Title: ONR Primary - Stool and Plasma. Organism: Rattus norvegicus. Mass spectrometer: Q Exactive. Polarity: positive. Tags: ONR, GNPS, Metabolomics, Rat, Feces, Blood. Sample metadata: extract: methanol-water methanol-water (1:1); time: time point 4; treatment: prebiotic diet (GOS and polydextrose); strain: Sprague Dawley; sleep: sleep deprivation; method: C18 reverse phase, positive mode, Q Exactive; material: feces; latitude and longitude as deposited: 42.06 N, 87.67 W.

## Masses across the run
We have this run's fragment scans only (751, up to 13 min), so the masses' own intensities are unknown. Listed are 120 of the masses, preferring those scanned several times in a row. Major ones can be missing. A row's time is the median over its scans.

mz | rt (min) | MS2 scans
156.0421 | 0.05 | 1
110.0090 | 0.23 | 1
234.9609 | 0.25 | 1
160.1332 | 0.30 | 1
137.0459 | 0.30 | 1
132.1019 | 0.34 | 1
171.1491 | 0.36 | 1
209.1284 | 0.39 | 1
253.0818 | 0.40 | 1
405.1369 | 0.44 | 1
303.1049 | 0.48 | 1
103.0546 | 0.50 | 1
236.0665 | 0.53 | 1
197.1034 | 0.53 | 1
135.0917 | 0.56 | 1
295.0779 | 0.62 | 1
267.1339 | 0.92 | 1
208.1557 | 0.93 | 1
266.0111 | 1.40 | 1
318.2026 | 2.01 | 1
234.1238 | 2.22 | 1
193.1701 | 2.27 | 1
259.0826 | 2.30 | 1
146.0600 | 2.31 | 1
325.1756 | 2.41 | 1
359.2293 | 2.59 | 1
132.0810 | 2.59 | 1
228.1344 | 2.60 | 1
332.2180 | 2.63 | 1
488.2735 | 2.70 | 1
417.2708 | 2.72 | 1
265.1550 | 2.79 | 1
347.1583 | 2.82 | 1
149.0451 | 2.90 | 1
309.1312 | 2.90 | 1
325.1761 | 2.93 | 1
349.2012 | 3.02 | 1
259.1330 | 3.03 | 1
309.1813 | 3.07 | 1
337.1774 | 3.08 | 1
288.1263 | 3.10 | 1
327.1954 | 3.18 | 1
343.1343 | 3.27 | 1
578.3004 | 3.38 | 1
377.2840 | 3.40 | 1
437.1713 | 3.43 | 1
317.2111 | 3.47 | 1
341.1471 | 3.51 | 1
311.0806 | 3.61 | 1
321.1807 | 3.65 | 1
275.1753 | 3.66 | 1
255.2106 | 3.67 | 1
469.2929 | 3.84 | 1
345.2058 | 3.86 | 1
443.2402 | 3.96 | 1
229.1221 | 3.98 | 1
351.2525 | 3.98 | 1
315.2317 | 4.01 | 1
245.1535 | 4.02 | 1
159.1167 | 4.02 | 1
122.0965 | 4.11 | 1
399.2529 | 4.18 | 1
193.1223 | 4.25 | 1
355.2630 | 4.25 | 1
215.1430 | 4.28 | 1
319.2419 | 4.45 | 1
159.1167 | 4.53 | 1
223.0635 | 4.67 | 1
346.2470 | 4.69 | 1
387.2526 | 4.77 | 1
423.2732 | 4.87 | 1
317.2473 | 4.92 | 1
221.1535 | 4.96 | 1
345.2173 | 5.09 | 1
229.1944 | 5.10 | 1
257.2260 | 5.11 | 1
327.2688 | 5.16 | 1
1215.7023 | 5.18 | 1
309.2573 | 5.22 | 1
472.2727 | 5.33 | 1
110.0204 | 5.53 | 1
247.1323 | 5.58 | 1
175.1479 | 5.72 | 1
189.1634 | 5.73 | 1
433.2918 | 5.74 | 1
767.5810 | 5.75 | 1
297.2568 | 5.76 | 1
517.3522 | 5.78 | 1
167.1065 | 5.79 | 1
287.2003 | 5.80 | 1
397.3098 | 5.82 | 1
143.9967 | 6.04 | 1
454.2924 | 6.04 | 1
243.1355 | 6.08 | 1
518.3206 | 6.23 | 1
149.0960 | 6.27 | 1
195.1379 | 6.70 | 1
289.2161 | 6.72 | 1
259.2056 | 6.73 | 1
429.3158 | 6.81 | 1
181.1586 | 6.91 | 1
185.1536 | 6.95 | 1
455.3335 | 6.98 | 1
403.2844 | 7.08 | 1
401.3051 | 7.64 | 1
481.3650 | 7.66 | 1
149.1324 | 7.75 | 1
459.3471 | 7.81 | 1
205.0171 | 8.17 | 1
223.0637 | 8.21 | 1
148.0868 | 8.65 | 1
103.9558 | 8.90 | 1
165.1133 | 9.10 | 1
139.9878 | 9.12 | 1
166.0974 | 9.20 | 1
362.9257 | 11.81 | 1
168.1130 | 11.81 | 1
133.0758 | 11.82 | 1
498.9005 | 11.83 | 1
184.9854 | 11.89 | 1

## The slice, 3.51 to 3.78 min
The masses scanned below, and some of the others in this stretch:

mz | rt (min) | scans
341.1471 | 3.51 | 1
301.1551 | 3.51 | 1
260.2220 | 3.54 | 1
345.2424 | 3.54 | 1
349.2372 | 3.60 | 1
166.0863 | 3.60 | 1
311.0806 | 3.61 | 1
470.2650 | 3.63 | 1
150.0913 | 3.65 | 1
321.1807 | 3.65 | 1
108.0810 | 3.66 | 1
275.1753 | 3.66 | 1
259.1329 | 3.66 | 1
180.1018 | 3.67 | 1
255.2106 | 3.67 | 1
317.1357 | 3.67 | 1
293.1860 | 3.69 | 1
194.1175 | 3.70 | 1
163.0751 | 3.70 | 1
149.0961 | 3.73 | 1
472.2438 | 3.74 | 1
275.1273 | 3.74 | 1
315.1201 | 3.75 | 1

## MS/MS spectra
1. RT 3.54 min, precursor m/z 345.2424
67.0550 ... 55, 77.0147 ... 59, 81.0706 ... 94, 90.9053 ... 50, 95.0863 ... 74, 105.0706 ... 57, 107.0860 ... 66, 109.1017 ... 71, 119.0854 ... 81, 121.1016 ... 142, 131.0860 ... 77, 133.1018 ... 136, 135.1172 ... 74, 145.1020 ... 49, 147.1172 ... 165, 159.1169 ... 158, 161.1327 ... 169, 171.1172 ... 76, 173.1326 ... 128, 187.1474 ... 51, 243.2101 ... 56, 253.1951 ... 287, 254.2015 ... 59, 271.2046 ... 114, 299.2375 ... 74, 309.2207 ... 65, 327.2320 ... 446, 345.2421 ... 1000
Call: Ion formula C22H33O3+; adduct and structure open.
Peak formulas, by exact mass: m/z 67.0550 C5H7+; m/z 81.0706 C6H9+; m/z 95.0863 C7H11+; m/z 105.0706 C8H9+; m/z 107.0860 C8H11+; m/z 109.1017 C8H13+; m/z 119.0854 C9H11+; m/z 121.1016 C9H13+; m/z 131.0860 C10H11+; m/z 133.1018 C10H13+; m/z 135.1172 C10H15+; m/z 145.1020 C11H13+; m/z 147.1172 C11H15+; m/z 159.1169 C12H15+; m/z 161.1327 C12H17+; m/z 171.1172 C13H15+; m/z 173.1326 C13H17+; m/z 253.1951 C19H25+ loss of C3H8O3; m/z 299.2375 C21H31O+ loss of CH2O2; m/z 327.2320 C22H31O2+ loss of H2O; m/z 345.2421 C22H33O3+ precursor
Ranked candidates: 0.17 Dinorhyocholic acid, CC(C(=O)O)C1CCC2C3C(O)C(O)C4CC(O)CCC4(C)C3CCC12C as [M+H-2H2O]+; 0.09 CC1C(=O)OC2CC3C4CCC5CC6OC6CC5(C)C4CCC3(C)C21 as [M+H]+; 0.07 CC1C(=O)OC2CC3C4CCC5CC(O)C(O)CC5(C)C4CCC3(C)C21 as [M+H-H2O]+; 0.04 CC(C(=O)O)C1CCC2C3CC(=O)C45CC4CCC5(C)C3CCC12C as [M+H]+; 0.04 CC1C(=O)OC2CC3C4CCC5CC(=O)CCC5(C)C4CCC3(C)C21 as [M+H]+; 0.59 not listed

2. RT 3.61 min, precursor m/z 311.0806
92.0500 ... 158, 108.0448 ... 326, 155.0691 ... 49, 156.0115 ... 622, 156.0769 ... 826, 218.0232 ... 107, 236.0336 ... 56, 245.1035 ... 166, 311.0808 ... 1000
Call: Putatively Sulfadimethoxine (C12H14N4O4S, [M+H]+): COc1cc(NS(=O)(=O)c2ccc(N)cc2)nc(OC)n1 Alternative with the same formula: Sulfadoxine (COc1ncnc(NS(=O)(=O)c2ccc(N)cc2)c1OC).
Peak formulas, by exact mass: m/z 92.0500 C6H6N+; m/z 108.0448 C6H6NO+; m/z 156.0115 C6H6NO2S+; m/z 156.0769 C6H10N3O2+; m/z 218.0232 C6H8N3O4S+ loss of C6H7N; m/z 245.1035 C12H13N4O2+ loss of H2O2S; m/z 311.0808 C12H15N4O4S+ precursor

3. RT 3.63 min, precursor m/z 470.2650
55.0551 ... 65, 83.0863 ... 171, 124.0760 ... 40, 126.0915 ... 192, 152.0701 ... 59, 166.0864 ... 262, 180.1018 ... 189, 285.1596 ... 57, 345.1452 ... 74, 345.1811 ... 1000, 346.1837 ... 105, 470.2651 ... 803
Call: Best ion formula, uncertain: C26H36N3O5+. Possibly formed in the source.
Peak formulas, by exact mass: m/z 55.0551 C4H7+; m/z 83.0863 C6H11+; m/z 124.0760 C7H10NO+; m/z 126.0915 C7H12NO+; m/z 152.0701 C8H10NO2+; m/z 166.0864 C9H12NO2+; m/z 180.1018 C10H14NO2+; m/z 285.1596 C17H21N2O2+; m/z 345.1452 C18H21N2O5+; m/z 345.1811 C19H25N2O4+; m/z 470.2651 C26H36N3O5+ precursor

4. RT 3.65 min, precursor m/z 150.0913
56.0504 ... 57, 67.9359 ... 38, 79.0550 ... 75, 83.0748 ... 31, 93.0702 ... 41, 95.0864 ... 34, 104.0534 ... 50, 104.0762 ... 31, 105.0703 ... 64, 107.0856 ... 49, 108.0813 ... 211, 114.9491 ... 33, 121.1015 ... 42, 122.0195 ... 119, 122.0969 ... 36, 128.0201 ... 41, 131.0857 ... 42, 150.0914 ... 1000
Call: Ion formula C9H12NO+; adduct and structure open.
Peak formulas, by exact mass: m/z 56.0504 C3H6N+ loss of C6H6O; m/z 79.0550 C6H7+ loss of C3H5NO; m/z 93.0702 C7H9+ loss of C2H3NO; m/z 95.0864 C7H11+ loss of C2HNO; m/z 105.0703 C8H9+ loss of CH3NO; m/z 107.0856 C8H11+ loss of HNCO; m/z 108.0813 C7H10N+ loss of C2H2O; m/z 122.0969 C8H12N+ loss of CO; m/z 150.0914 C9H12NO+ precursor

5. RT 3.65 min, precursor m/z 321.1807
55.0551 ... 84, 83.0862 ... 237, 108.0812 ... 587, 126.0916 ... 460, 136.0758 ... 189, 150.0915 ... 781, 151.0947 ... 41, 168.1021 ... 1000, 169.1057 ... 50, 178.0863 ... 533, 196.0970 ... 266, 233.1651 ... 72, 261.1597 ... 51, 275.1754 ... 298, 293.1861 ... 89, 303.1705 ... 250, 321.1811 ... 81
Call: Likely formula C17H24N2O4 ([M+H]+, ion C17H25N2O4+).
Peak formulas, by exact mass: m/z 55.0551 C4H7+; m/z 83.0862 C6H11+; m/z 108.0812 C7H10N+; m/z 126.0916 C7H12NO+; m/z 136.0758 C8H10NO+; m/z 150.0915 C9H12NO+; m/z 168.1021 C9H14NO2+; m/z 178.0863 C10H12NO2+; m/z 196.0970 C10H14NO3+; m/z 233.1651 C14H21N2O+ loss of C3H4O3; m/z 261.1597 C15H21N2O2+ loss of C2H4O2; m/z 275.1754 C16H23N2O2+ loss of CH2O2; m/z 293.1861 C16H25N2O3+ loss of CO; m/z 303.1705 C17H23N2O3+ loss of H2O; m/z 321.1811 C17H25N2O4+ precursor

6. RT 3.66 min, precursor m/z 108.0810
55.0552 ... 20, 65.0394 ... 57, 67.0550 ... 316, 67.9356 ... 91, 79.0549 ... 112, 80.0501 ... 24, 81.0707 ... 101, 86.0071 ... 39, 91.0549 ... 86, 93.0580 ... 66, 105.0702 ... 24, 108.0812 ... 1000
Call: Ion formula C7H10N+; adduct and structure open.
Peak formulas, by exact mass: m/z 55.0552 C4H7+ loss of C3H3N; m/z 65.0394 C5H5+ loss of C2H5N; m/z 67.0550 C5H7+ loss of C2H3N; m/z 79.0549 C6H7+ loss of CH3N; m/z 80.0501 C5H6N+ loss of C2H4; m/z 81.0707 C6H9+ loss of HCN; m/z 91.0549 C7H7+ loss of NH3; m/z 93.0580 C6H7N+•; m/z 108.0812 C7H10N+ precursor

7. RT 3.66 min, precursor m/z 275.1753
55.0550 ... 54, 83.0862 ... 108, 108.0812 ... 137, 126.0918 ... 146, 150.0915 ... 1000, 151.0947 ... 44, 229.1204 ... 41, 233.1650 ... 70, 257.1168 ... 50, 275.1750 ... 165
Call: Best ion formula, uncertain: C16H23N2O2+.
Peak formulas, by exact mass: m/z 55.0550 C4H7+; m/z 83.0862 C6H11+; m/z 108.0812 C7H10N+; m/z 126.0918 C7H12NO+; m/z 150.0915 C9H12NO+; m/z 233.1650 C14H21N2O+ loss of C2H2O; m/z 275.1750 C16H23N2O2+ precursor

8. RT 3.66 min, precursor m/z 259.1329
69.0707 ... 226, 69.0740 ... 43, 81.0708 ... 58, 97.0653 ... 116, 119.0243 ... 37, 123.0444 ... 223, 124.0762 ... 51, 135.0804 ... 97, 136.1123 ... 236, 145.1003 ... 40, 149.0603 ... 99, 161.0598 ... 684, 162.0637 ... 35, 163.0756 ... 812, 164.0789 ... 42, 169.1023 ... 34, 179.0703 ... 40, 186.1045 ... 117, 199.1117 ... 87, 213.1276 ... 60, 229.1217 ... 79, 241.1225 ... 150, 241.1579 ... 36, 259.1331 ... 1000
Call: Ion formula C16H19O3+; adduct and structure open.
Peak formulas, by exact mass: m/z 69.0707 C5H9+; m/z 81.0708 C6H9+; m/z 97.0653 C6H9O+; m/z 123.0444 C7H7O2+; m/z 135.0804 C9H11O+; m/z 149.0603 C9H9O2+; m/z 161.0598 C10H9O2+ loss of C6H10O; m/z 163.0756 C10H11O2+ loss of C6H8O; m/z 169.1023 C13H13+ loss of C3H6O3; m/z 179.0703 C10H11O3+ loss of C6H8; m/z 186.1045 C13H14O+•; m/z 199.1117 C14H15O+ loss of C2H4O2; m/z 213.1276 C15H17O+ loss of CH2O2; m/z 241.1225 C16H17O2+ loss of H2O; m/z 259.1331 C16H19O3+ precursor

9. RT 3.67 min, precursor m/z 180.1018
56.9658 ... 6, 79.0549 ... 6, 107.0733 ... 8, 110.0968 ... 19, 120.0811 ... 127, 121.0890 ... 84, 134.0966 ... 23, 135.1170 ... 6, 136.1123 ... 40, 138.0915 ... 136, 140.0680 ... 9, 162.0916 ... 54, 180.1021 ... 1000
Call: Ion formula C10H14NO2+; adduct and structure open.
Peak formulas, by exact mass: m/z 79.0549 C6H7+; m/z 110.0968 C7H12N+ loss of C3H2O2; m/z 120.0811 C8H10N+ loss of C2H4O2; m/z 121.0890 C8H11N+•; m/z 134.0966 C9H12N+ loss of CH2O2; m/z 136.1123 C9H14N+ loss of CO2; m/z 138.0915 C8H12NO+ loss of C2H2O; m/z 162.0916 C10H12NO+ loss of H2O; m/z 180.1021 C10H14NO2+ precursor

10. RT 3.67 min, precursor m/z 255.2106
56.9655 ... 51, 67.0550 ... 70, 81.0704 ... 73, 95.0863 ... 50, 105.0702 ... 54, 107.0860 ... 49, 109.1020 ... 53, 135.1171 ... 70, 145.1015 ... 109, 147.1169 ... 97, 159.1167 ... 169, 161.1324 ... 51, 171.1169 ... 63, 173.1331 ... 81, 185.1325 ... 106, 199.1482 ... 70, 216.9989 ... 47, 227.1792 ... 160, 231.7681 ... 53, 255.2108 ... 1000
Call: Ion formula C19H27+; adduct and structure open.
Peak formulas, by exact mass: m/z 67.0550 C5H7+; m/z 81.0704 C6H9+; m/z 95.0863 C7H11+; m/z 105.0702 C8H9+; m/z 107.0860 C8H11+; m/z 109.1020 C8H13+; m/z 135.1171 C10H15+; m/z 145.1015 C11H13+; m/z 147.1169 C11H15+; m/z 159.1167 C12H15+ loss of C7H12; m/z 161.1324 C12H17+ loss of C7H10; m/z 171.1169 C13H15+ loss of C6H12; m/z 173.1331 C13H17+ loss of C6H10; m/z 185.1325 C14H17+ loss of C5H10; m/z 199.1482 C15H19+ loss of C4H8; m/z 227.1792 C17H23+ loss of C2H4; m/z 255.2108 C19H27+ precursor

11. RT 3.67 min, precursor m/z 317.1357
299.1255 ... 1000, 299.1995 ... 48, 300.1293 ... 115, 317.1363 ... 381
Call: Likely formula C16H22O5 ([M+Na]+, ion C16H22NaO5+).
Peak formulas, by exact mass: m/z 299.1255 C16H20NaO4+ loss of H2O; m/z 317.1363 C16H22NaO5+ precursor

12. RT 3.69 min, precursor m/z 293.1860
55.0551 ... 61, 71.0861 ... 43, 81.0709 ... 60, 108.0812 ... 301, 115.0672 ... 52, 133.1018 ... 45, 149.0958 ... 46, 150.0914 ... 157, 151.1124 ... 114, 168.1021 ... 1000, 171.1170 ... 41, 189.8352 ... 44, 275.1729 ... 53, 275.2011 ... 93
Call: Ion formula C16H25N2O3+; adduct and structure open. This scan alone may not settle the call.
Peak formulas, by exact mass: m/z 55.0551 C4H7+; m/z 71.0861 C5H11+; m/z 81.0709 C6H9+; m/z 108.0812 C7H10N+; m/z 133.1018 C10H13+; m/z 149.0958 C10H13O+; m/z 150.0914 C9H12NO+; m/z 151.1124 C10H15O+; m/z 168.1021 C9H14NO2+; m/z 171.1170 C13H15+

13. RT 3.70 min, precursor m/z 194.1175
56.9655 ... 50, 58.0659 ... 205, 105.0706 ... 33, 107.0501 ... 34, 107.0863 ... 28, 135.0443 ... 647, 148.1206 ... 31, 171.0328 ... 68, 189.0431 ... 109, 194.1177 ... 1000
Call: Tentatively (4-carboxyphenyl)methyl-trimethylazanium, C[N+](C)(C)Cc1ccc(C(=O)O)cc1 (C11H16NO2, [M]+).
Peak formulas, by exact mass: m/z 58.0659 C3H8N+; m/z 105.0706 C8H9+ loss of C3H7NO2; m/z 107.0501 C7H7O+ loss of C4H9NO; m/z 107.0863 C8H11+ loss of C3H5NO2; m/z 135.0443 C8H7O2+ loss of C3H9N; m/z 194.1177 C11H16NO2+ precursor
Ranked candidates for C11H16NO2 [M]+: 0.55 (4-carboxyphenyl)methyl-trimethylazanium, C[N+](C)(C)Cc1ccc(C(=O)O)cc1; 0.06 (3-carboxyphenyl)methyl-trimethylazanium, C[N+](C)(C)Cc1cccc(C(=O)O)c1; 0.39 not listed

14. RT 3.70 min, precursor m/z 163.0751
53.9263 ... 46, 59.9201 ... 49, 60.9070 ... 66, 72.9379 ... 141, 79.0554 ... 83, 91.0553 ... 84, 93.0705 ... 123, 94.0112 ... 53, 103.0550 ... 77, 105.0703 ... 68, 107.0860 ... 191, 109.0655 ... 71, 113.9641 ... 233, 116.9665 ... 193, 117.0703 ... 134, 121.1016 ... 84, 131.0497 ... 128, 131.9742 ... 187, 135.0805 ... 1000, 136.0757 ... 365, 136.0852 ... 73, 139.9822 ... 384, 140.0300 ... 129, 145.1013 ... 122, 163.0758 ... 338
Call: Ion formula C10H11O2+; adduct and structure open.

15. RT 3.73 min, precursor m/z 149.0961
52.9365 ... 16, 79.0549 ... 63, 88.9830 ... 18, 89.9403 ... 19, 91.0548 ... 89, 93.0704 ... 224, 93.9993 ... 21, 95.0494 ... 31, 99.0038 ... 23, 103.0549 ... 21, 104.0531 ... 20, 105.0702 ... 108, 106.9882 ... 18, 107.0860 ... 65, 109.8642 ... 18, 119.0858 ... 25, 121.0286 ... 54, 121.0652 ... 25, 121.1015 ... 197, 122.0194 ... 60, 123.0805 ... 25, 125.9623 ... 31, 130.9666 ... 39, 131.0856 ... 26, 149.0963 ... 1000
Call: Ion formula C10H13O+; adduct and structure open.
Peak formulas, by exact mass: m/z 79.0549 C6H7+ loss of C4H6O; m/z 91.0548 C7H7+ loss of C3H6O; m/z 93.0704 C7H9+ loss of C3H4O; m/z 95.0494 C6H7O+ loss of C4H6; m/z 103.0549 C8H7+ loss of C2H6O; m/z 105.0702 C8H9+ loss of C2H4O; m/z 107.0860 C8H11+ loss of C2H2O; m/z 119.0858 C9H11+ loss of CH2O; m/z 121.0652 C8H9O+ loss of C2H4; m/z 121.1015 C9H13+ loss of CO; m/z 123.0805 C8H11O+ loss of C2H2; m/z 131.0856 C10H11+ loss of H2O; m/z 149.0963 C10H13O+ precursor

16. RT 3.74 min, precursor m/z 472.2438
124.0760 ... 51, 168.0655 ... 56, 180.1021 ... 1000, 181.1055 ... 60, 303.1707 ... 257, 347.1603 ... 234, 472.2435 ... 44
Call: Small ions: 168.0655 C8H10NO3+, 124.0760 C7H10NO+.

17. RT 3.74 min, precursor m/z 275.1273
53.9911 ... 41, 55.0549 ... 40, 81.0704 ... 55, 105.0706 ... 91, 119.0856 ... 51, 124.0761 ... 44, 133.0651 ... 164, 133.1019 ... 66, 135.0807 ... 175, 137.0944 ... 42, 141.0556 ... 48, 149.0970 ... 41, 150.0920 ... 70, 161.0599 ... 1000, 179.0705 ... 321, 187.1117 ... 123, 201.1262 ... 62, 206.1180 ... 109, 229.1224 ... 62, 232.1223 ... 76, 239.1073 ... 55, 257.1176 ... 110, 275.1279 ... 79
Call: Ion formula C16H19O4+; adduct and structure open.
Peak formulas, by exact mass: m/z 55.0549 C4H7+; m/z 81.0704 C6H9+; m/z 105.0706 C8H9+; m/z 119.0856 C9H11+; m/z 133.0651 C9H9O+; m/z 133.1019 C10H13+; m/z 135.0807 C9H11O+; m/z 141.0556 C7H9O3+; m/z 149.0970 C10H13O+; m/z 161.0599 C10H9O2+; m/z 179.0705 C10H11O3+ loss of C6H8O; m/z 187.1117 C13H15O+ loss of C3H4O3; m/z 229.1224 C15H17O2+ loss of CH2O2; m/z 239.1073 C16H15O2+ loss of 2 H2O; m/z 257.1176 C16H17O3+ loss of H2O; m/z 275.1279 C16H19O4+ precursor

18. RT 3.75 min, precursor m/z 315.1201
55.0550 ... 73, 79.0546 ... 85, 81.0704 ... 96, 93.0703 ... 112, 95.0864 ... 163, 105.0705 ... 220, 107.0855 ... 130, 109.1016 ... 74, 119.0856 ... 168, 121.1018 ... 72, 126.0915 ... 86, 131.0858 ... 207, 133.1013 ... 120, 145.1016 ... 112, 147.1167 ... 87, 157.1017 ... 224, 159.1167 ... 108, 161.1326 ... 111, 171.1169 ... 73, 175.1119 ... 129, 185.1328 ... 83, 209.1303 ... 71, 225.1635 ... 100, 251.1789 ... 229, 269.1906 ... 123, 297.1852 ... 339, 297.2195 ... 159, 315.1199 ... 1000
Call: Best ion formula, uncertain: C16H20NaO5+. This ion alone may not settle the call.
Peak formulas, by exact mass: m/z 55.0550 C4H7+; m/z 79.0546 C6H7+; m/z 81.0704 C6H9+; m/z 93.0703 C7H9+; m/z 95.0864 C7H11+; m/z 105.0705 C8H9+; m/z 107.0855 C8H11+; m/z 109.1016 C8H13+; m/z 119.0856 C9H11+; m/z 121.1018 C9H13+; m/z 131.0858 C10H11+; m/z 133.1013 C10H13+; m/z 145.1016 C11H13+; m/z 147.1167 C11H15+; m/z 157.1017 C12H13+; m/z 159.1167 C12H15+; m/z 161.1326 C12H17+; m/z 171.1169 C13H15+; m/z 175.1119 C12H15O+; m/z 185.1328 C14H17+; m/z 315.1199 C16H20NaO5+ precursor

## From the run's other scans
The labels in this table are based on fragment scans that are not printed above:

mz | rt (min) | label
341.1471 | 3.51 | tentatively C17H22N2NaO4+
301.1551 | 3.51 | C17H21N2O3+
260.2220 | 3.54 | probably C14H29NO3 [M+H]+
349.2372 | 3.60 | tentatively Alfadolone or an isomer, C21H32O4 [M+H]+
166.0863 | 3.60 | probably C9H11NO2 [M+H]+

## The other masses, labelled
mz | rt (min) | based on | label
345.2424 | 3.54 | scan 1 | C22H33O3+
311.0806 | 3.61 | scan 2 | putatively Sulfadimethoxine or an isomer, C12H14N4O4S [M+H]+, often an added standard
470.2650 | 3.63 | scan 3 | tentatively C26H36N3O5+
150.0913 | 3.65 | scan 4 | C9H12NO+
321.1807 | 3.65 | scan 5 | probably C17H24N2O4 [M+H]+
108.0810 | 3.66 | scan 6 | C7H10N+
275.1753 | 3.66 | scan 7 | tentatively C16H23N2O2+
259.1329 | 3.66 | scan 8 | C16H19O3+
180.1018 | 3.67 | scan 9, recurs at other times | C10H14NO2+ (perhaps background, or a peak's tail)
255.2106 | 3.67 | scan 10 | C19H27+
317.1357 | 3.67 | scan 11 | probably C16H22O5 [M+Na]+
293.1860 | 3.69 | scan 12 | probably C16H25N2O3+
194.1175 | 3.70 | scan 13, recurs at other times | tentatively (4-carboxyphenyl)methyl-trimethylazanium, C11H16NO2 [M]+, usually a lab contaminant (perhaps background, or a peak's tail)
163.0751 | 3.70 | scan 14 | probably C10H11O2+
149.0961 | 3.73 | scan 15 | C10H13O+
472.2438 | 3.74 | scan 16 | unknown
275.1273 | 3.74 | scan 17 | C16H19O4+
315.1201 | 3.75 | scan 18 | tentatively C16H20NaO5+